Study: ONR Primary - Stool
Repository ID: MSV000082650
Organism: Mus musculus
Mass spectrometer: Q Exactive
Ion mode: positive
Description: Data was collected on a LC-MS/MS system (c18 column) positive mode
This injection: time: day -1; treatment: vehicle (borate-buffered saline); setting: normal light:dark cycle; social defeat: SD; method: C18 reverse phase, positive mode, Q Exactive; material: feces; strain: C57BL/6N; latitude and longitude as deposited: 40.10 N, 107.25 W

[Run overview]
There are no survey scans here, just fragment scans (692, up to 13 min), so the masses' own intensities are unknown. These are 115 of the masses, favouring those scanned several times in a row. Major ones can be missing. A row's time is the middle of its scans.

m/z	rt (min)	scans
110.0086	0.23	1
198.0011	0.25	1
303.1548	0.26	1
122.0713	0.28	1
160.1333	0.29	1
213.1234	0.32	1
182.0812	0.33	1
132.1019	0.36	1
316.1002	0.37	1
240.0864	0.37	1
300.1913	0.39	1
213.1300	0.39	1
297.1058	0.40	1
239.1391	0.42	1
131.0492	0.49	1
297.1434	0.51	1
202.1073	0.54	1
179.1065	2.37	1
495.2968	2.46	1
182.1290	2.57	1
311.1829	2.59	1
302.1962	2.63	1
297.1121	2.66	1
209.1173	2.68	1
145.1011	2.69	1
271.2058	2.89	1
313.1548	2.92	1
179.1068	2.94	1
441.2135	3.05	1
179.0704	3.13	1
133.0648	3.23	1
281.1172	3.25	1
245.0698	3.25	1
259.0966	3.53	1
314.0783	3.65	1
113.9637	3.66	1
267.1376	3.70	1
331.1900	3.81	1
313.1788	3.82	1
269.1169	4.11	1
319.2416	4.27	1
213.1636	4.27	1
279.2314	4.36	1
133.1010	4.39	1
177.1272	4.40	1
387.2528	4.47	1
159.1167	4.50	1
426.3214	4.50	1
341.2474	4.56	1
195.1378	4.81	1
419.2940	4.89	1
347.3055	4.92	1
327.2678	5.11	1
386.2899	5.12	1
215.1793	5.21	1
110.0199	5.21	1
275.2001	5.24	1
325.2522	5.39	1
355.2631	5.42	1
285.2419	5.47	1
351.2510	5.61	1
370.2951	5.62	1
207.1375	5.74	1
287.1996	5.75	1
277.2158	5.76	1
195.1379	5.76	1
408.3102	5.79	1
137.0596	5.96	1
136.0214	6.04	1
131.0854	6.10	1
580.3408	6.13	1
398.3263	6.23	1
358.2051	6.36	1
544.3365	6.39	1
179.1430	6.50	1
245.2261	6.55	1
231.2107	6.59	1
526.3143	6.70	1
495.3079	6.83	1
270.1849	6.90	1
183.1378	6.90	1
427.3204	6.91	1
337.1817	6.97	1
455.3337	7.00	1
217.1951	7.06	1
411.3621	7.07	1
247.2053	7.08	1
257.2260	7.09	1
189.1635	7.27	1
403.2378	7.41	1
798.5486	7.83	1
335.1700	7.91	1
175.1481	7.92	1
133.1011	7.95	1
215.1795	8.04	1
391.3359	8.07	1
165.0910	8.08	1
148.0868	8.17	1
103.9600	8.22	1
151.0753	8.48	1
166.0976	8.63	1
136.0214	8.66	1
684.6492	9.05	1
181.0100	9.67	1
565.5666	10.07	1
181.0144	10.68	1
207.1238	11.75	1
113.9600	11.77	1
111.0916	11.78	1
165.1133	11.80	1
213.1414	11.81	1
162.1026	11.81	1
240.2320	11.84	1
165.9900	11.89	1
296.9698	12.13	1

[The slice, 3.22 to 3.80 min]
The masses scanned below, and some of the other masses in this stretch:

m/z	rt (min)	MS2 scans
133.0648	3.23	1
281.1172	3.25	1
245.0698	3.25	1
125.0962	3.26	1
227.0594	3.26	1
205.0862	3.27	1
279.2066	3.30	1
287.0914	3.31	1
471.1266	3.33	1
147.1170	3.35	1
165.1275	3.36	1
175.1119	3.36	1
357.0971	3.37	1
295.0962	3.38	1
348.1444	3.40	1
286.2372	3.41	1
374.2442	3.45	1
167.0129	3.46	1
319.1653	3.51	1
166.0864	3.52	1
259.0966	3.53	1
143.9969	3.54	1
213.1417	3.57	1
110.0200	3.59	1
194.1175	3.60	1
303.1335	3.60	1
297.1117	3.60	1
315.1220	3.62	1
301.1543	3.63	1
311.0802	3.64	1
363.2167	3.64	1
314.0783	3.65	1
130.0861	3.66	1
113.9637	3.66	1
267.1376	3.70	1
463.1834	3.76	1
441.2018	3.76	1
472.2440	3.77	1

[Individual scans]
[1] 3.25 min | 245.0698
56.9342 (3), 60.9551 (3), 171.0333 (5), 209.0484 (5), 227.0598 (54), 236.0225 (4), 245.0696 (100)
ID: Likely metal adduct ion.

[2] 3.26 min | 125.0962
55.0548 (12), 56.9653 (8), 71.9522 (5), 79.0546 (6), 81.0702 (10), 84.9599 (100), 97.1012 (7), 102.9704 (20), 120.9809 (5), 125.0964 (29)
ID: Likely formula C8H12O ([M+H]+, ion C8H13O+). Much of the strong signal is not assigned to this ion.

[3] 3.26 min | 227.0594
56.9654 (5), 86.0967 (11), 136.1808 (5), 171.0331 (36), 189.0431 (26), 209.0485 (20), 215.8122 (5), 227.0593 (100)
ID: Likely metal adduct ion. A better scan would help confirm this.

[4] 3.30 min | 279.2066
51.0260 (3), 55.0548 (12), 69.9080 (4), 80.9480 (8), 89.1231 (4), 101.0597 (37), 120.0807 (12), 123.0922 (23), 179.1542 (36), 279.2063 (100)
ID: Tentative composition C16H27N2O2+.
Annotated peaks:
m/z 55.0548 C4H7+
m/z 101.0597 C5H9O2+
m/z 120.0807 C8H10N+
m/z 123.0922 C7H11N2+
m/z 179.1542 C11H19N2+
m/z 279.2063 C16H27N2O2+ (precursor)

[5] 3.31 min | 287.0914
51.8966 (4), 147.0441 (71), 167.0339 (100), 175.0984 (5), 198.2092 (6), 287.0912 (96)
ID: [M+H]+ of C16H14O5; probably Sakuranetin, COc1cc(O)c2c(c1)OC(c1ccc(O)cc1)CC2=O or a near isomer.
Ranked candidates for C16H14O5 [M+H]+:
Sakuranetin, COc1cc(O)c2c(c1)OC(c1ccc(O)cc1)CC2=O, p=0.38
Helichrysetin, COc1cc(O)cc(O)c1C(=O)C=Cc1ccc(O)cc1, p=0.11
COc1cc(O)cc2c1C(=O)CC(c1ccc(O)cc1)O2, p=0.06
COc1cc(O)cc2c1OC(c1ccc(O)cc1)CC2=O, p=0.06
7,2'-dihydroxy-5-methoxyflavanone, COc1cc(O)cc2c1C(=O)CC(c1ccccc1O)O2, p=0.05
not listed, p=0.34
Annotated peaks:
m/z 147.0441 C9H7O2+
m/z 167.0339 C8H7O4+
m/z 287.0912 C16H15O5+ (precursor)

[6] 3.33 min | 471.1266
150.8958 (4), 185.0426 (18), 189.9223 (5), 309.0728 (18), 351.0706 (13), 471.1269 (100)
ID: Tentatively Sakuranin, COc1cc2c(c(OC3OC(CO)C(O)C(O)C3O)c1)C(=O)CC(c1ccc(O)cc1)O2 or a related isomer (C22H24O10, [M+Na]+).
Annotated peaks:
m/z 185.0426 C6H10NaO5+
m/z 309.0728 C16H14NaO5+
m/z 351.0706 C16H15O9+
m/z 471.1269 C22H24NaO10+ (precursor)

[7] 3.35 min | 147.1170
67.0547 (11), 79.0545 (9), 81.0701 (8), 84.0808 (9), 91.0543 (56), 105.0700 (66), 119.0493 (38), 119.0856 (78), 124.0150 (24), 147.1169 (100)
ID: Mass differences fit C2H4 to 119.0856, C3H6 to 105.0700, C4H8 to 91.0543, C5H8 to 79.0545. Small ions: 119.0856 C9H11+, 105.0700 C8H9+, 91.0543 C7H7+, 81.0701 C6H9+, 79.0545 C6H7+, 67.0547 C5H7+. Formula: undetermined. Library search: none.

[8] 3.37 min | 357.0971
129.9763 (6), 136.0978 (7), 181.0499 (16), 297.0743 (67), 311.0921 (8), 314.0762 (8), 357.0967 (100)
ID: Ion formula C19H17O7+; adduct and structure open. A better scan would help confirm this.

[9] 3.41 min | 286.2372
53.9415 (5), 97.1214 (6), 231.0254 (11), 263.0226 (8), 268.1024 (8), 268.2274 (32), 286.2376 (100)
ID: Tentative composition C16H32NO3+.

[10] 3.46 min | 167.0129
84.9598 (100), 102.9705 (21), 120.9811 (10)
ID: Likely inorganic or metal-containing ion.

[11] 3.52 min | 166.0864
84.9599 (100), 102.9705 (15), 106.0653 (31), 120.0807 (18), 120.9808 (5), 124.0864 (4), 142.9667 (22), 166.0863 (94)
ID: Ion formula C9H12NO2+; adduct and structure open.

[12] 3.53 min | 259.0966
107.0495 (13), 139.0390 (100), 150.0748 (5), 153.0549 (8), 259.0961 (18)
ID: Likely formula C15H14O4 ([M+H]+, ion C15H15O4+).
Ranked candidates for C15H14O4 [M+H]+:
Apigeniflavan, Oc1ccc(C2CCc3c(O)cc(O)cc3O2)cc1, p=0.13
5'-Hydroxyequol, Oc1ccc(C2COc3cc(O)cc(O)c3C2)cc1, p=0.11
not listed, p=0.76
Annotated peaks:
m/z 107.0495 C7H7O+
m/z 139.0390 C7H7O3+
m/z 153.0549 C8H9O3+
m/z 259.0961 C15H15O4+ (precursor)

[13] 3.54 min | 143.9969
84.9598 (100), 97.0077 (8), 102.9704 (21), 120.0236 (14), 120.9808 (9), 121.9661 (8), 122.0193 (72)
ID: Likely inorganic or metal-containing ion. A better scan would help confirm this.

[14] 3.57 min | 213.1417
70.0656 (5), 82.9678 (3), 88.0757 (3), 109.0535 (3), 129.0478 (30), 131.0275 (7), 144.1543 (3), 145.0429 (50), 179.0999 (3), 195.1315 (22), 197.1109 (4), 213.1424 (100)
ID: Mass differences fit H2O to 195.1315. Small ions: 70.0656 C4H8N+. Formula: undetermined. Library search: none.

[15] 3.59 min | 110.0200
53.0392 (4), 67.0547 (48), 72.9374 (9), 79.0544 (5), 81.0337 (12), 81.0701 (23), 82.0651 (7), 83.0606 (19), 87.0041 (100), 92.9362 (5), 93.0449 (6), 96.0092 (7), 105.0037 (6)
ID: Likely inorganic or metal-containing ion. A better scan would help confirm this.

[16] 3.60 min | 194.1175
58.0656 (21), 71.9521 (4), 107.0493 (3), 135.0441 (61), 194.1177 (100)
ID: Tentatively (4-carboxyphenyl)methyl-trimethylazanium, C[N+](C)(C)Cc1ccc(C(=O)O)cc1 (C11H16NO2, [M]+).
Ranked candidates for C11H16NO2 [M]+:
(4-carboxyphenyl)methyl-trimethylazanium, C[N+](C)(C)Cc1ccc(C(=O)O)cc1, p=0.58
(3-carboxyphenyl)methyl-trimethylazanium, C[N+](C)(C)Cc1cccc(C(=O)O)c1, p=0.06
not listed, p=0.36
Annotated peaks:
m/z 58.0656 C3H8N+
m/z 107.0493 C7H7O+ loss of C4H9NO
m/z 135.0441 C8H7O2+ loss of C3H9N
m/z 194.1177 C11H16NO2+ (precursor)

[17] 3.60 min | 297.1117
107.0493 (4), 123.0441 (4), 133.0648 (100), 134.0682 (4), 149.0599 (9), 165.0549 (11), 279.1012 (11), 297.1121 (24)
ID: Ion formula C18H17O4+; adduct and structure open.
Ranked candidates for C18H18O5 [M+H-H2O]+:
4-Hydroxyenterolactone, O=C1OCC(Cc2cccc(O)c2)C1Cc1ccc(O)c(O)c1, p=0.24
5-Hydroxyenterolactone, O=C1OCC(Cc2cccc(O)c2)C1Cc1cc(O)cc(O)c1, p=0.20
6-Hydroxyenterolactone, O=C1OCC(Cc2cccc(O)c2)C1Cc1cc(O)ccc1O, p=0.09
2-Hydroxyenterolactone, O=C1OCC(Cc2cccc(O)c2)C1Cc1cccc(O)c1O, p=0.04
not listed, p=0.43
Annotated peaks:
m/z 107.0493 C7H7O+
m/z 123.0441 C7H7O2+
m/z 133.0648 C9H9O+
m/z 149.0599 C9H9O2+
m/z 165.0549 C9H9O3+
m/z 279.1012 C18H15O3+ loss of H2O
m/z 297.1121 C18H17O4+ (precursor)

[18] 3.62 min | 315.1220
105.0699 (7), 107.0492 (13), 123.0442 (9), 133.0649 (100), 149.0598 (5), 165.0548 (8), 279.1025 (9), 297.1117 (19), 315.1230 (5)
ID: Likely formula C18H18O5 ([M+H]+, ion C18H19O5+). Class: Furanoid lignans.
Ranked candidates for C18H18O5 [M+H]+:
5-Hydroxyenterolactone, O=C1OCC(Cc2cccc(O)c2)C1Cc1cc(O)cc(O)c1, p=0.26
4'-Hydroxyenterolactone, O=C1OCC(Cc2ccc(O)c(O)c2)C1Cc1cccc(O)c1, p=0.10
4-Hydroxyenterolactone, O=C1OCC(Cc2cccc(O)c2)C1Cc1ccc(O)c(O)c1, p=0.08
6'-Hydroxyenterolactone, O=C1OCC(Cc2cc(O)ccc2O)C1Cc1cccc(O)c1, p=0.04
6-Hydroxyenterolactone, O=C1OCC(Cc2cccc(O)c2)C1Cc1cc(O)ccc1O, p=0.04
not listed, p=0.48
Annotated peaks:
m/z 105.0699 C8H9+
m/z 107.0492 C7H7O+
m/z 123.0442 C7H7O2+
m/z 133.0649 C9H9O+
m/z 149.0598 C9H9O2+
m/z 165.0548 C9H9O3+
m/z 279.1025 C18H15O3+ loss of 2 H2O
m/z 297.1117 C18H17O4+ loss of H2O
m/z 315.1230 C18H19O5+ (precursor)

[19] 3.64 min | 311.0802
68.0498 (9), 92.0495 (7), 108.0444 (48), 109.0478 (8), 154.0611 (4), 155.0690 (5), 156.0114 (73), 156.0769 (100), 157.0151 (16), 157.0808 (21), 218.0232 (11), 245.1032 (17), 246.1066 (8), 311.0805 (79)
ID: Likely Sulfadimethoxine, COc1cc(NS(=O)(=O)c2ccc(N)cc2)nc(OC)n1 (C12H14N4O4S, [M+H]+).
Ranked candidates for C12H14N4O4S [M+H]+:
Sulfadimethoxine, COc1cc(NS(=O)(=O)c2ccc(N)cc2)nc(OC)n1, p=0.79
sulphamoprine, COc1cc(OC)nc(NS(=O)(=O)c2ccc(N)cc2)n1, p=0.09
Sulfadoxine, COc1ncnc(NS(=O)(=O)c2ccc(N)cc2)c1OC, p=0.05
not listed, p=0.07
Annotated peaks:
m/z 68.0498 C4H6N+
m/z 92.0495 C6H6N+
m/z 108.0444 C6H6NO+
m/z 154.0611 C6H8N3O2+
m/z 156.0114 C6H6NO2S+
m/z 156.0769 C6H10N3O2+
m/z 218.0232 C6H8N3O4S+ loss of C6H7N
m/z 245.1032 C12H13N4O2+ loss of H2O2S
m/z 311.0805 C12H15N4O4S+ (precursor)

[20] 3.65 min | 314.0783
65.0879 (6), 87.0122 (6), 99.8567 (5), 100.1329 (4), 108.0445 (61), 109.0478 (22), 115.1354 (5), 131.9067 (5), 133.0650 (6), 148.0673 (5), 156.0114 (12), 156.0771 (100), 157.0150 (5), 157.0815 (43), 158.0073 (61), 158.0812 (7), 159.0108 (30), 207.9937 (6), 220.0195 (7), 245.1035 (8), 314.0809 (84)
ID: Small ions: 158.0812 C7H12NO3+, 108.0445 C6H6NO+. Formula: undetermined. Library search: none.

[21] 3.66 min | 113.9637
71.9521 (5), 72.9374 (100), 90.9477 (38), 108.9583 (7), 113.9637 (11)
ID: Probably not a sample metabolite as such: iron adduct ion, FeC2H4NO+.

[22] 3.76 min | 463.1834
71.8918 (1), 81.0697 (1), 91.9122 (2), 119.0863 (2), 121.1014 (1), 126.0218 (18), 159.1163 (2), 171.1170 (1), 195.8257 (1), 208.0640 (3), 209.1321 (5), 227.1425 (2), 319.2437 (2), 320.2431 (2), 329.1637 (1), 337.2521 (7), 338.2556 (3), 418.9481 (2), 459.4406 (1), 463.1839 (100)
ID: [M+Na]+ of C24H28N2O6; probably Diferuloyl putrescine, COc1cc(C=CC(=O)NCCCCNC(=O)C=Cc2ccc(O)c(OC)c2)ccc1O or a near isomer. Another ion of the same compound would help confirm this.
Annotated peaks:
m/z 81.0697 C6H9+
m/z 119.0863 C9H11+
m/z 121.1014 C9H13+
m/z 159.1163 C12H15+
m/z 171.1170 C13H15+
m/z 208.0640 C13H8N2O+•
m/z 209.1321 C16H17+
m/z 227.1425 C16H19O+
m/z 463.1839 C24H28N2NaO6+ (precursor)

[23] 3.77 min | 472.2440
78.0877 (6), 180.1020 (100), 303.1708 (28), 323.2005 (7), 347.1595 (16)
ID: Tentative composition C25H34N3O6+.
Annotated peaks:
m/z 180.1020 C10H14NO2+
m/z 303.1708 C17H23N2O3+
m/z 323.2005 C22H27O2+
m/z 347.1595 C18H23N2O5+

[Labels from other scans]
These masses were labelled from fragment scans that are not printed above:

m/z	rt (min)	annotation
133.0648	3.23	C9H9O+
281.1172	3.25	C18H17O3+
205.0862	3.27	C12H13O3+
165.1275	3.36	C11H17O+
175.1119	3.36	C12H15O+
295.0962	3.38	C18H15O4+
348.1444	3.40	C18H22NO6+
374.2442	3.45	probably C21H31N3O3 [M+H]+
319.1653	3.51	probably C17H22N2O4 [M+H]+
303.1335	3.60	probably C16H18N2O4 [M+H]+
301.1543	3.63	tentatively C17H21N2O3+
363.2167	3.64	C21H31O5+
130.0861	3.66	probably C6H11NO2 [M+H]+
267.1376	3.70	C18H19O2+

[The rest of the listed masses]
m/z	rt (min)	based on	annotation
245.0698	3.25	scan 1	probably a metal adduct ion
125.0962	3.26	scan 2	probably C8H12O [M+H]+ (the spectrum may be mixed)
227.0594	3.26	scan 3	probably a metal adduct ion
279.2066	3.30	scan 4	tentatively C16H27N2O2+
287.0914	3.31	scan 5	likely Sakuranetin or an isomer, C16H14O5 [M+H]+
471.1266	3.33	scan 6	tentatively Sakuranin or an isomer, C22H24O10 [M+Na]+
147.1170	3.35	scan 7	unassigned
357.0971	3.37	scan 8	probably C19H17O7+
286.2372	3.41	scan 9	tentatively C16H32NO3+
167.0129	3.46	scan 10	probably an inorganic or metal-containing ion
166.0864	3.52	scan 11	probably C9H12NO2+
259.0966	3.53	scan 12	probably C15H14O4 [M+H]+
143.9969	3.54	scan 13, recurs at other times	probably an inorganic or metal-containing ion (perhaps background, or a peak's tail)
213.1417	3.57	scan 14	unassigned
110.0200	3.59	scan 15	probably an inorganic or metal-containing ion
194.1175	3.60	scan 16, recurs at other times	tentatively (4-carboxyphenyl)methyl-trimethylazanium, C11H16NO2 [M]+, usually a lab contaminant (perhaps background, or a peak's tail)
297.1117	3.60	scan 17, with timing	probably [M+H-H2O]+ of the molecule that gives 315.1220 (C18H18O5)
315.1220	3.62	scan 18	probably C18H18O5 [M+H]+
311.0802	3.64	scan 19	likely Sulfadimethoxine, C12H14N4O4S [M+H]+, often an added standard
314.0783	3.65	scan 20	unassigned
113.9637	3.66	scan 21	probably an iron adduct ion
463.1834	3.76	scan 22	likely Diferuloyl putrescine or an isomer, C24H28N2O6 [M+Na]+
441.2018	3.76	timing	probably [M+H]+ of the molecule that gives 463.1834 (likely Diferuloyl putrescine or an isomer)
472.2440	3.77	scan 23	tentatively C25H34N3O6+

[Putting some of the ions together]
- At 3.62 min, 2 masses probably come from one molecule, C18H18O5: 315.1220 [M+H]+ and 297.1117 [M+H-H2O]+.
- At 3.76 min, 2 masses probably come from one molecule, likely Diferuloyl putrescine or an isomer (C24H28N2O6): 463.1834 [M+Na]+ and 441.2018 [M+H]+.